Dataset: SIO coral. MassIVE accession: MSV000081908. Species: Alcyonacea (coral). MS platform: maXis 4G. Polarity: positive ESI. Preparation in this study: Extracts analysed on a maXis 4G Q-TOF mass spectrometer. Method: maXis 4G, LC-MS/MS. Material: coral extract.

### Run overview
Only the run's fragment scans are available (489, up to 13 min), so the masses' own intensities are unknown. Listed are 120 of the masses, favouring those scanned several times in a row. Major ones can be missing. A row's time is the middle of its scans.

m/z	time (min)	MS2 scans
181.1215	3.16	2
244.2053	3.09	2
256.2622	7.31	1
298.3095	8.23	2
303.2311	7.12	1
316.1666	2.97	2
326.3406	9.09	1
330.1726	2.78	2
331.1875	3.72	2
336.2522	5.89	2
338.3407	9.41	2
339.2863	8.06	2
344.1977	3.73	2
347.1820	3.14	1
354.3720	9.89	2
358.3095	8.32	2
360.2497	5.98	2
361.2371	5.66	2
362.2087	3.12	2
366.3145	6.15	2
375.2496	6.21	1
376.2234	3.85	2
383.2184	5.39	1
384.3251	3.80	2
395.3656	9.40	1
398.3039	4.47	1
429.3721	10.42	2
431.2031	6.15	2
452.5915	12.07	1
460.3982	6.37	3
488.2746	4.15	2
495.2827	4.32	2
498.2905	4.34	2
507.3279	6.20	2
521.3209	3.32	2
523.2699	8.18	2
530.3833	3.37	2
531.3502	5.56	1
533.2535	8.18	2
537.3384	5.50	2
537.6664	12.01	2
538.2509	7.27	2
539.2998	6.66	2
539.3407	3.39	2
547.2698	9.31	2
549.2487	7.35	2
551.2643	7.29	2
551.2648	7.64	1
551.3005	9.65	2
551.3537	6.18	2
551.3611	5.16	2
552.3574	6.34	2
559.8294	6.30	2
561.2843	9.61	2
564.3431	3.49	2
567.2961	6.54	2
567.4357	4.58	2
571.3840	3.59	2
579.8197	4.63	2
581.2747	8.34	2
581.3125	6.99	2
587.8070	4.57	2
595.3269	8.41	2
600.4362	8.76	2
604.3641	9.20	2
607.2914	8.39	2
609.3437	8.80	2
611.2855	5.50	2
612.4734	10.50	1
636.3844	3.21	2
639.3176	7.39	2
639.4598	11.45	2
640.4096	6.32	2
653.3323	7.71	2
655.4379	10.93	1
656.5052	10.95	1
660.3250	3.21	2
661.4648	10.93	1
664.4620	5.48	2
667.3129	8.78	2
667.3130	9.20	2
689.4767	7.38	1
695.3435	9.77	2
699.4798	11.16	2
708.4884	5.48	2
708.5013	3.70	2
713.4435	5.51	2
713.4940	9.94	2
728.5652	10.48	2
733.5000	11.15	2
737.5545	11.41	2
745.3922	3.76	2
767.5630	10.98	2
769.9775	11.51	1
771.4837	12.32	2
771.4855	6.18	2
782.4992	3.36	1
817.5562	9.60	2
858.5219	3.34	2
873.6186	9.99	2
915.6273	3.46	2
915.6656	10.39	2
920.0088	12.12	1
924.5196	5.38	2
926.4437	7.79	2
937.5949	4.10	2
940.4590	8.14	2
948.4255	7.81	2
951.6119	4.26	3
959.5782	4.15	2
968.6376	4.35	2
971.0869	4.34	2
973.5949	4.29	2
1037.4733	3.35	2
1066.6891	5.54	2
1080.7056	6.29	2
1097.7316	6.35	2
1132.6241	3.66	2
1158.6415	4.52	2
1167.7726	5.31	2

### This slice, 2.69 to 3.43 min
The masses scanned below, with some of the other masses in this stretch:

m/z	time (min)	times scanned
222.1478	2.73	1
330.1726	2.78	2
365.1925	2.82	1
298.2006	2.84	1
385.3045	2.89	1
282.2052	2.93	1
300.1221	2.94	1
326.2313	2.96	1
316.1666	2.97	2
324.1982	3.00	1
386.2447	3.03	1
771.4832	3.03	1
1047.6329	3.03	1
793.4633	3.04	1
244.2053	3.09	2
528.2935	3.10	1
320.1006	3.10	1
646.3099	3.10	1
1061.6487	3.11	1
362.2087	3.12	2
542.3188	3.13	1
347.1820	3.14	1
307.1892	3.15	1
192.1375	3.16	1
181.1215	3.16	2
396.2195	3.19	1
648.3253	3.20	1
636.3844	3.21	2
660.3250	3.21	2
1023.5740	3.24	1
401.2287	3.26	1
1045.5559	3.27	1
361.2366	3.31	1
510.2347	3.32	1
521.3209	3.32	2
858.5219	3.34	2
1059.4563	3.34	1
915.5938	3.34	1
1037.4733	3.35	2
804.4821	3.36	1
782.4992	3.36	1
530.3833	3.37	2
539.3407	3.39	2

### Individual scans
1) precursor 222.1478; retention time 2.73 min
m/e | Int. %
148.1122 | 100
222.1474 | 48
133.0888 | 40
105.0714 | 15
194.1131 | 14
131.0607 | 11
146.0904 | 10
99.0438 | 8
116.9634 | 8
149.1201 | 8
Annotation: Ion formula probably C13H20NO2+.
Peak assignments: 222.1474: C13H20NO2+ precursor | 148.1122: C10H14N+ loss of C3H6O2 | 99.0438: C5H7O2+

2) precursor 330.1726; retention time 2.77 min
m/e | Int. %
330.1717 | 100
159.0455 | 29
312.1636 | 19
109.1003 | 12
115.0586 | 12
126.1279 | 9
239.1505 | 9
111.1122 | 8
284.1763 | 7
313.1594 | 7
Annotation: Low-mass fragments fit 126.1279 C8H16N+, 109.1003 C8H13+.

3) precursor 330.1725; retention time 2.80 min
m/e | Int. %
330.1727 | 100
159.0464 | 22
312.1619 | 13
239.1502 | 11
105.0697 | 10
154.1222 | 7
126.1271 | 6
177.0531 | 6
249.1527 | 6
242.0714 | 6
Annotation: Losses from the precursor: H2O to 312.1619. Ranked ion formulas (unconfirmed): C16H28NO4S+, score 0.52. Top candidate: [M+H]+ of C16H27NO4S. If C16H28NO4S+: fragments: 312.1619 C16H26NO3S+, 177.0531 C10H9O3+, 159.0464 C7H11O2S+, 154.1222 C9H16NO+, 126.1271 C8H16N+, 105.0697 C8H9+.

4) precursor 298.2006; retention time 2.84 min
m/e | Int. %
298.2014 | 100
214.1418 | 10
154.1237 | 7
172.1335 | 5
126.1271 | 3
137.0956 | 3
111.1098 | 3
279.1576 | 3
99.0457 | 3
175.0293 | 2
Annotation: Ion formula probably C16H28NO4+.

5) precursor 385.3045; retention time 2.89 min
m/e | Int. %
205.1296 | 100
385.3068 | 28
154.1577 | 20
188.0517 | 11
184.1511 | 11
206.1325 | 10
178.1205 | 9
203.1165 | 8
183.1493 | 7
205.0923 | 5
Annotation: Low-mass fragments fit 154.1577 C10H20N+. Ranked ion formulas (unconfirmed): C21H41N2O4+, score 0.29.

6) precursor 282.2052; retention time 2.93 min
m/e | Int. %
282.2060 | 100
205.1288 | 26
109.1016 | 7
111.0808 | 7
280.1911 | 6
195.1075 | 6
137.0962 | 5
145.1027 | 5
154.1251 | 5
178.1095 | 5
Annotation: Low-mass fragments fit 137.0962 C9H13O+, 111.0808 C7H11O+, 109.1016 C8H13+.

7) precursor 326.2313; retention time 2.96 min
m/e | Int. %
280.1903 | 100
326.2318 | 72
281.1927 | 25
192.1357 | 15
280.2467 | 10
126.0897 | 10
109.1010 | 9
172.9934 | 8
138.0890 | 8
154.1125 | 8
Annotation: C18H32NO4+; most likely C18H31NO4 as [M+H]+. No structure assigned.
Peak assignments: 326.2318: C18H32NO4+ precursor | 280.1903: C16H26NO3+ loss of C2H6O | 109.1010: C8H13+

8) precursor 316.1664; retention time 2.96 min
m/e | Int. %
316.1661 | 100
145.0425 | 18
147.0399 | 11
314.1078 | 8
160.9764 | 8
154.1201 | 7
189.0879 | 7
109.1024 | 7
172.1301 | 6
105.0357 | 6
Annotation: Unassigned.

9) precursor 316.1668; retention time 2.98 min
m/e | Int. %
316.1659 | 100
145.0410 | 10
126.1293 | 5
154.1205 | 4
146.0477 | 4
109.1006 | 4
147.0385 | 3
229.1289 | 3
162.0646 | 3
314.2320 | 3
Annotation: Low-mass fragments fit 109.1006 C8H13+.

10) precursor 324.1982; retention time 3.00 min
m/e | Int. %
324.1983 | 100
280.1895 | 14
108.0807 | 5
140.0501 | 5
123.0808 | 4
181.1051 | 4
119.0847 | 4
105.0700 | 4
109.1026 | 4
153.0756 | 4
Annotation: Low-mass fragments fit 123.0808 C8H11O+, 119.0847 C9H11+, 108.0807 C7H10N+, 105.0700 C8H9+.

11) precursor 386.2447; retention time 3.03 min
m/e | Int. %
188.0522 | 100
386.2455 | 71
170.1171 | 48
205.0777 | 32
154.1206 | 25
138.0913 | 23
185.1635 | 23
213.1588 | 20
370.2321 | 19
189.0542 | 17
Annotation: Low-mass fragments fit 170.1171 C9H16NO2+, 138.0913 C8H12NO+.

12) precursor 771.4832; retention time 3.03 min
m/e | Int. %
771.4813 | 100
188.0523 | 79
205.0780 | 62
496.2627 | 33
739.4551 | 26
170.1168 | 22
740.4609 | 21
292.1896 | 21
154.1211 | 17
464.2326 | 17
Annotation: C41H67N6O6S+; most likely C41H66N6O6S as [M+H]+. No structure assigned. Likely class: Peptidomimetics.
Peak assignments: 771.4813: C41H67N6O6S+ precursor | 740.4609: C40H64N6O5S+• | 739.4551: C40H63N6O5S+ loss of CH4O | 496.2627: C28H38N3O3S+ | 292.1896: C17H26NO3+ | 205.0780: C11H13N2S+ | 188.0523: C11H10NS+ | 170.1168: C9H16NO2+

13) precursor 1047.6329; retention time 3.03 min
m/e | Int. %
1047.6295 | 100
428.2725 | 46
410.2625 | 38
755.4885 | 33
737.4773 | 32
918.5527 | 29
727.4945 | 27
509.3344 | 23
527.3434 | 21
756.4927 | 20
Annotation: [M+NH4]+ of C56H87NO16; probably Temsirolimus, COC1CC2CCC(C)C(O)(O2)C(=O)C(=O)N2CCCCC2C(=O)OC(C(C)CC2CCC(OC(=O)C(C)(CO)CO)C(OC)C2)CC(=O)C(C)C=C(C)C(O)C(OC)C(=O)C(C)CC(C)C=CC=CC=C1C or a near isomer.
Peak assignments: 1047.6295: C56H91N2O16+ precursor | 918.5527: C50H80NO14+ | 509.3344: C31H45N2O4+
Structure candidates for C56H87NO16 [M+NH4]+, most likely first: Temsirolimus, COC1CC2CCC(C)C(O)(O2)C(=O)C(=O)N2CCCCC2C(=O)OC(C(C)CC2CCC(OC(=O)C(C)(CO)CO)C(OC)C2)CC(=O)C(C)C=C(C)C(O)C(OC)C(=O)C(C)CC(C)C=CC=CC=C1C 43% | COC1CC(CC(C)C2CC(=O)C(C)C=C(C)C(O)C(CO)C(=O)C(C)CC(C)C=CC=CC=C(C)C(CO)CC3CCC(C)C(O)(O3)C(=O)C(=O)N3CCCCC3C(=O)O2)CCC1OC(=O)C(C)(CO)CO 8% | COC1CC2CCC(C)C(O)(O2)C(=O)C(=O)N2CCCCC2C(=O)OC(C(C)CC2CCC(OC(=O)C(C)(CO)CO)C(OC)C2)CC(=O)C(C)=CC(C)C(O)C(CO)C(=O)C(C)CC(C)C=CC=CC=C1C 7% | COC1CC(CC(C)C2CC(=O)C(C)C=C(C)C(O)C(OC)C(=O)C(C)CC(C)C=CC=CC=C(C)C(CO)CC3CCC(C)C(O)(O3)C(=O)C(=O)N3CCCCC3C(=O)O2)CCC1OC(=O)C(C)(CO)CO 6% | none of these 36%

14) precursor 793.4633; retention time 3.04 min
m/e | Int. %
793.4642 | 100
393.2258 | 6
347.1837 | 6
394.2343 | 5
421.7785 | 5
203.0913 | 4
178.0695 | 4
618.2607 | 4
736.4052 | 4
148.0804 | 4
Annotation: Elutes with scan 12, and together they fit one molecule, C41H66N6O6S, as [M+H]+ there and [M+Na]+ here. Tentatively CCC(C)C(C(CC(=O)N1CCCC1C(OC)C(C)C(=O)NC(Cc1ccccc1)c1nccs1)OC)N(C)C(=O)C(NC(=O)CN(C)C(C)C)C(C)C or a related isomer (C41H66N6O6S, [M+Na]+). Likely class: Peptidomimetics. Another ion of the same compound would help confirm this.
Peak assignments: 793.4642: C41H66N6NaO6S+ precursor | 736.4052: C38H59N5NaO6S+ loss of C3H7N

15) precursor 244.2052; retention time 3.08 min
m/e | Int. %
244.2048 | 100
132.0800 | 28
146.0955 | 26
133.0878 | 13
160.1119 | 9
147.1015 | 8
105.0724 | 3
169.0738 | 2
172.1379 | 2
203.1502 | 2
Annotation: The ion is C17H26N+.
Peak assignments: 244.2048: C17H26N+ precursor | 160.1119: C11H14N+ loss of C6H12 | 146.0955: C10H12N+ loss of C7H14 | 132.0800: C9H10N+

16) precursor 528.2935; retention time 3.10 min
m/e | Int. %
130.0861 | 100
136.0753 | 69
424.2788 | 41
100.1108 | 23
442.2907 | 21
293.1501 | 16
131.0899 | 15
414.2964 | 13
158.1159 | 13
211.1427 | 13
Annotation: Losses from the precursor: C3H2O3 to 442.2907. Low-mass fragments fit 136.0753 C8H10NO+, 130.0861 C6H12NO2+.

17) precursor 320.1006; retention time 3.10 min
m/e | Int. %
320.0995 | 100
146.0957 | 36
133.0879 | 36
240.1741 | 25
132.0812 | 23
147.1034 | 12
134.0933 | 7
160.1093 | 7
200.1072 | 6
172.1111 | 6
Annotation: Low-mass fragments fit 172.1111 C12H14N+, 146.0957 C10H12N+, 132.0812 C9H10N+.

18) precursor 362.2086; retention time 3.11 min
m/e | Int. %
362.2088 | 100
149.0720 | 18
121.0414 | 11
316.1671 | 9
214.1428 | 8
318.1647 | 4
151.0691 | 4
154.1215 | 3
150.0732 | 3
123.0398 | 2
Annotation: Losses from the precursor: C2H6O to 316.1671. Ranked ion formulas (unconfirmed): C17H33NO5P+, score 0.49.

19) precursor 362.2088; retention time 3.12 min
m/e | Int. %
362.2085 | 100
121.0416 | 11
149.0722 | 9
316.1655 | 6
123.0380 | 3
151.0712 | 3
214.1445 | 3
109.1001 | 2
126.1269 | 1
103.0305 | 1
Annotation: Losses from the precursor: C2H6O to 316.1655. Low-mass fragments fit 126.1269 C8H16N+, 109.1001 C8H13+. Ranked ion formulas (unconfirmed): C17H33NO5P+, score 0.47.

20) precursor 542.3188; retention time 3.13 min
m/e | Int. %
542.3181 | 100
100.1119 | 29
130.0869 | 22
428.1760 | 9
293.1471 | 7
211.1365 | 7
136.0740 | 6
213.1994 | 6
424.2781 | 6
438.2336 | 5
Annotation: Low-mass fragments fit 100.1119 C6H14N+.

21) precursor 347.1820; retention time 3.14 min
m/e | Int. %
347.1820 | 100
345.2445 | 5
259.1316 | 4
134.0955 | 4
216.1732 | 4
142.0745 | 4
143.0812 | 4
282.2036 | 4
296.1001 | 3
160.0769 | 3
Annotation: Ion formula probably C18H28NaO5+. Another ion of the same compound would help confirm this.

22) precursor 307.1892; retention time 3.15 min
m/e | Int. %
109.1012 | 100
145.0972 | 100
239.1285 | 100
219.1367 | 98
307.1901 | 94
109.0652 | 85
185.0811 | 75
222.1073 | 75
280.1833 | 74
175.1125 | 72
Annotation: Ion formula probably C18H27O4+.

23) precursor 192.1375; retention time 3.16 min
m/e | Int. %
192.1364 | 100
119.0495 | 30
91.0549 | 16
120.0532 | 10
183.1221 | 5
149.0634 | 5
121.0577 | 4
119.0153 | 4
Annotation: Ion formula probably C12H18NO+. The call may need more than this one scan.
Peak assignments: 192.1364: C12H18NO+ precursor | 119.0495: C8H7O+ loss of C4H11N | 91.0549: C7H7+

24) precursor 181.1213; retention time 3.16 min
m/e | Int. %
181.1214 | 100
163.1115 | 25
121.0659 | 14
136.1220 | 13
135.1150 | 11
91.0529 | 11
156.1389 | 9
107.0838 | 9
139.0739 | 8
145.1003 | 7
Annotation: C11H17O2+; most likely C11H16O2 as [M+H]+. No structure assigned.

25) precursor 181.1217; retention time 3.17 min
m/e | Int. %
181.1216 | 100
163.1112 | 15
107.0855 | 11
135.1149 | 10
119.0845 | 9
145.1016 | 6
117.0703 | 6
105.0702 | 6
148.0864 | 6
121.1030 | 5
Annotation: C11H17O2+; most likely C11H16O2 as [M+H]+. No structure assigned.

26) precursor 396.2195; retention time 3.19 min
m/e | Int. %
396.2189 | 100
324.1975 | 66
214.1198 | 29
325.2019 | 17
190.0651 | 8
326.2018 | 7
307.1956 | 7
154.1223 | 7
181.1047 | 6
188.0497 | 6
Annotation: Low-mass fragments fit 154.1223 C9H16NO+.

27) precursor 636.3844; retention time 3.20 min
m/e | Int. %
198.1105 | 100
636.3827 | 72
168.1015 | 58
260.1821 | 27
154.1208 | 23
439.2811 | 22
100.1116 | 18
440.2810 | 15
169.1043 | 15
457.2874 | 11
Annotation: Low-mass fragments fit 100.1116 C6H14N+.

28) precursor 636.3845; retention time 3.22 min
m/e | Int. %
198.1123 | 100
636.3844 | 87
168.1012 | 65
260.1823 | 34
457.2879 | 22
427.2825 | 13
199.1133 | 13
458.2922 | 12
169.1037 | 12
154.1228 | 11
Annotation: Low-mass fragments fit 154.1228 C9H16NO+.

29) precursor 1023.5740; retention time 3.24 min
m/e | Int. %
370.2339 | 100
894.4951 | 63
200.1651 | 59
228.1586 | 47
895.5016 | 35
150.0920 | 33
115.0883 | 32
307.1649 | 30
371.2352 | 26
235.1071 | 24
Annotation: Unknown.

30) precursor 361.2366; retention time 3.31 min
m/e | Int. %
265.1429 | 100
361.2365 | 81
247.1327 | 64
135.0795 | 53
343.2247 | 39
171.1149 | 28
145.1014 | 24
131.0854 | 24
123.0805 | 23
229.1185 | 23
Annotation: The ion is C22H33O4+.
Peak assignments: 361.2365: C22H33O4+ precursor | 343.2247: C22H31O3+ loss of H2O | 265.1429: C15H21O4+ loss of C7H12 | 247.1327: C15H19O3+ | 145.1014: C11H13+ | 135.0795: C9H11O+ | 131.0854: C10H11+ | 123.0805: C8H11O+

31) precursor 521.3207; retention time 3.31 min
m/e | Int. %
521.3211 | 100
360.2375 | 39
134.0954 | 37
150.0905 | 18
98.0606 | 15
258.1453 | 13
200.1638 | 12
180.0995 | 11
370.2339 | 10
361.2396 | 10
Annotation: Low-mass fragments fit 134.0954 C9H12N+.

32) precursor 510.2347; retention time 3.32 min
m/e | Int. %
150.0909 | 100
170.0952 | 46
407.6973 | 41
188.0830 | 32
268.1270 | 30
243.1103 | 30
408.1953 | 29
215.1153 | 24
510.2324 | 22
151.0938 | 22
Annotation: Low-mass fragments fit 170.0952 C12H12N+, 150.0909 C9H12NO+.

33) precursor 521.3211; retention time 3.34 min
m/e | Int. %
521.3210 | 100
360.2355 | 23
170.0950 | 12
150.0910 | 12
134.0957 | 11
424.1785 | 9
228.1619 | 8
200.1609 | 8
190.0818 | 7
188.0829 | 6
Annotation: Low-mass fragments fit 170.0950 C12H12N+, 150.0910 C9H12NO+, 134.0957 C9H12N+.

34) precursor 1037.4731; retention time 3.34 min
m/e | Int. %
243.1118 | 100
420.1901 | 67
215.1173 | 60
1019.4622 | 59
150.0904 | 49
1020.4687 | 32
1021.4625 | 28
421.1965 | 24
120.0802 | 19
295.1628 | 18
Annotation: Losses from the precursor: H2O to 1019.4622. Low-mass fragments fit 120.0802 C8H10N+.

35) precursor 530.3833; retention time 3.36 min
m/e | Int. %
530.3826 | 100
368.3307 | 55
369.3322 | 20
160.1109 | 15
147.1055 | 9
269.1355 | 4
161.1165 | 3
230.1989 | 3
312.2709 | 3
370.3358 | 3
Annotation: Ion formula probably C32H52NO5+.
Peak assignments: 530.3826: C32H52NO5+ precursor | 368.3307: C26H42N+ | 160.1109: C11H14N+

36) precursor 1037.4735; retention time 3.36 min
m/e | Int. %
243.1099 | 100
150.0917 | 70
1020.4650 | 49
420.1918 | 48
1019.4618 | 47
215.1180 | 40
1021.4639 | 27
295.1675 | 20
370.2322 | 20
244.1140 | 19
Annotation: Losses from the precursor: H2O to 1019.4618. Low-mass fragments fit 150.0917 C9H12NO+.

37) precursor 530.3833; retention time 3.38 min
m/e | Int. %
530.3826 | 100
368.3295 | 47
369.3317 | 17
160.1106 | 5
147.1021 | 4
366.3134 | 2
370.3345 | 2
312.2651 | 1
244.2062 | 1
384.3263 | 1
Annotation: Ion formula probably C32H52NO5+.
Peak assignments: 530.3826: C32H52NO5+ precursor | 368.3295: C26H42N+ | 366.3134: C26H40N+ | 160.1106: C11H14N+ | 147.1021: C7H15O3+

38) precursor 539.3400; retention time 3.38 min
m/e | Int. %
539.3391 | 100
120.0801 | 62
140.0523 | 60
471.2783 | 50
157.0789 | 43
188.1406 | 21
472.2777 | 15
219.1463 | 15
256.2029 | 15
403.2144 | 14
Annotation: Tentatively CC(C)=CCN(CC=C(C)C)C(Cc1ccccc1)C(=O)NC(C(=O)NC(c1nccs1)C(C)C)C(C)C or a related isomer (C31H46N4O2S, [M+H]+). Likely class: Carboxylic acids and derivatives.
Peak assignments: 539.3391: C31H47N4O2S+ precursor | 472.2777: C30H38N3S+ | 471.2783: C26H39N4O2S+ loss of C5H8 | 403.2144: C21H31N4O2S+ | 157.0789: C7H13N2S+ | 140.0523: C7H10NS+ | 120.0801: C8H10N+

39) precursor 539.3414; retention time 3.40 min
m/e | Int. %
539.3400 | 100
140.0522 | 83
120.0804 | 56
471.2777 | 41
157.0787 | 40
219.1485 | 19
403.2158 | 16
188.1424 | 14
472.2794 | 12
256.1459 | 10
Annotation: Tentatively CC(C)=CCN(CC=C(C)C)C(Cc1ccccc1)C(=O)NC(C(=O)NC(c1nccs1)C(C)C)C(C)C or a related isomer (C31H46N4O2S, [M+H]+). Likely class: Carboxylic acids and derivatives.
Peak assignments: 539.3400: C31H47N4O2S+ precursor | 471.2777: C26H39N4O2S+ loss of C5H8 | 403.2158: C21H31N4O2S+ | 256.1459: C12H22N3OS+ | 219.1485: C13H19N2O+ | 188.1424: C13H18N+ | 157.0787: C7H13N2S+ | 140.0522: C7H10NS+ | 120.0804: C8H10N+

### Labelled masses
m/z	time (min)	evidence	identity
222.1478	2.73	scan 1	tentatively C13H20NO2+
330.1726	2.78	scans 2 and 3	not assigned
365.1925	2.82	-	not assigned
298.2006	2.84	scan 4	tentatively C16H28NO4+
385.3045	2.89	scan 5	not assigned
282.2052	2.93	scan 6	not assigned
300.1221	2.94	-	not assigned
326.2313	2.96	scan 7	probably C18H31NO4 [M+H]+
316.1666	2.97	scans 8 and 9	not assigned
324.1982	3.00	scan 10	not assigned
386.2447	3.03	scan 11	not assigned
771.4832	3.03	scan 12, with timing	probably [M+H]+ of the molecule that gives 793.4633 (C41H66N6O6S)
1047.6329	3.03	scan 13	likely Temsirolimus or an isomer, C56H87NO16 [M+NH4]+
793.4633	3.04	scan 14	tentatively CCC(C)C(C(CC(=O)N1CCCC1C(OC)C(C)C(=O)NC(Cc1ccccc1)c1nccs1)OC)N(C)C(=O)C(NC(=O)CN(C)C(C)C)C(C)C or an isomer, C41H66N6O6S [M+Na]+
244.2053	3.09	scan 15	C17H26N+
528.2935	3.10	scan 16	not assigned
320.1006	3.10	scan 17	not assigned
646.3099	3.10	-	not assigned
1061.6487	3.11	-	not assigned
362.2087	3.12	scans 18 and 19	not assigned
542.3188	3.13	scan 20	not assigned
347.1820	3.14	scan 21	tentatively C18H28NaO5+
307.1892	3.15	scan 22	tentatively C18H27O4+
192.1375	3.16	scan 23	tentatively C12H18NO+
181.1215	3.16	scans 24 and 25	probably C11H16O2 [M+H]+
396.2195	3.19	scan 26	not assigned
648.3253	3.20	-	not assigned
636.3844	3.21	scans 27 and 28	not assigned
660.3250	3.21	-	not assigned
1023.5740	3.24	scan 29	not assigned
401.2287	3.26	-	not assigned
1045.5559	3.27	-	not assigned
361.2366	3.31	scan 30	C22H33O4+
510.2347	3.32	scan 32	not assigned
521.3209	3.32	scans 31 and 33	not assigned
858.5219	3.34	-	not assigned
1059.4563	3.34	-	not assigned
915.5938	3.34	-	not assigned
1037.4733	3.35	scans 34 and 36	not assigned
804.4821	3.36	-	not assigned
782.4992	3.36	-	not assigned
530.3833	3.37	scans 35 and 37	tentatively C32H52NO5+
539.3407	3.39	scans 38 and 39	tentatively CC(C)=CCN(CC=C(C)C)C(Cc1ccccc1)C(=O)NC(C(=O)NC(c1nccs1)C(C)C)C(C)C or an isomer, C31H46N4O2S [M+H]+

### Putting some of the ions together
- At 3.04 min, 2 masses probably come from one molecule, tentatively CCC(C)C(C(CC(=O)N1CCCC1C(OC)C(C)C(=O)NC(Cc1ccccc1)c1nccs1)OC)N(C)C(=O)C(NC(=O)CN(C)C(C)C)C(C)C or an isomer (C41H66N6O6S): 793.4633 [M+Na]+ and 771.4832 [M+H]+.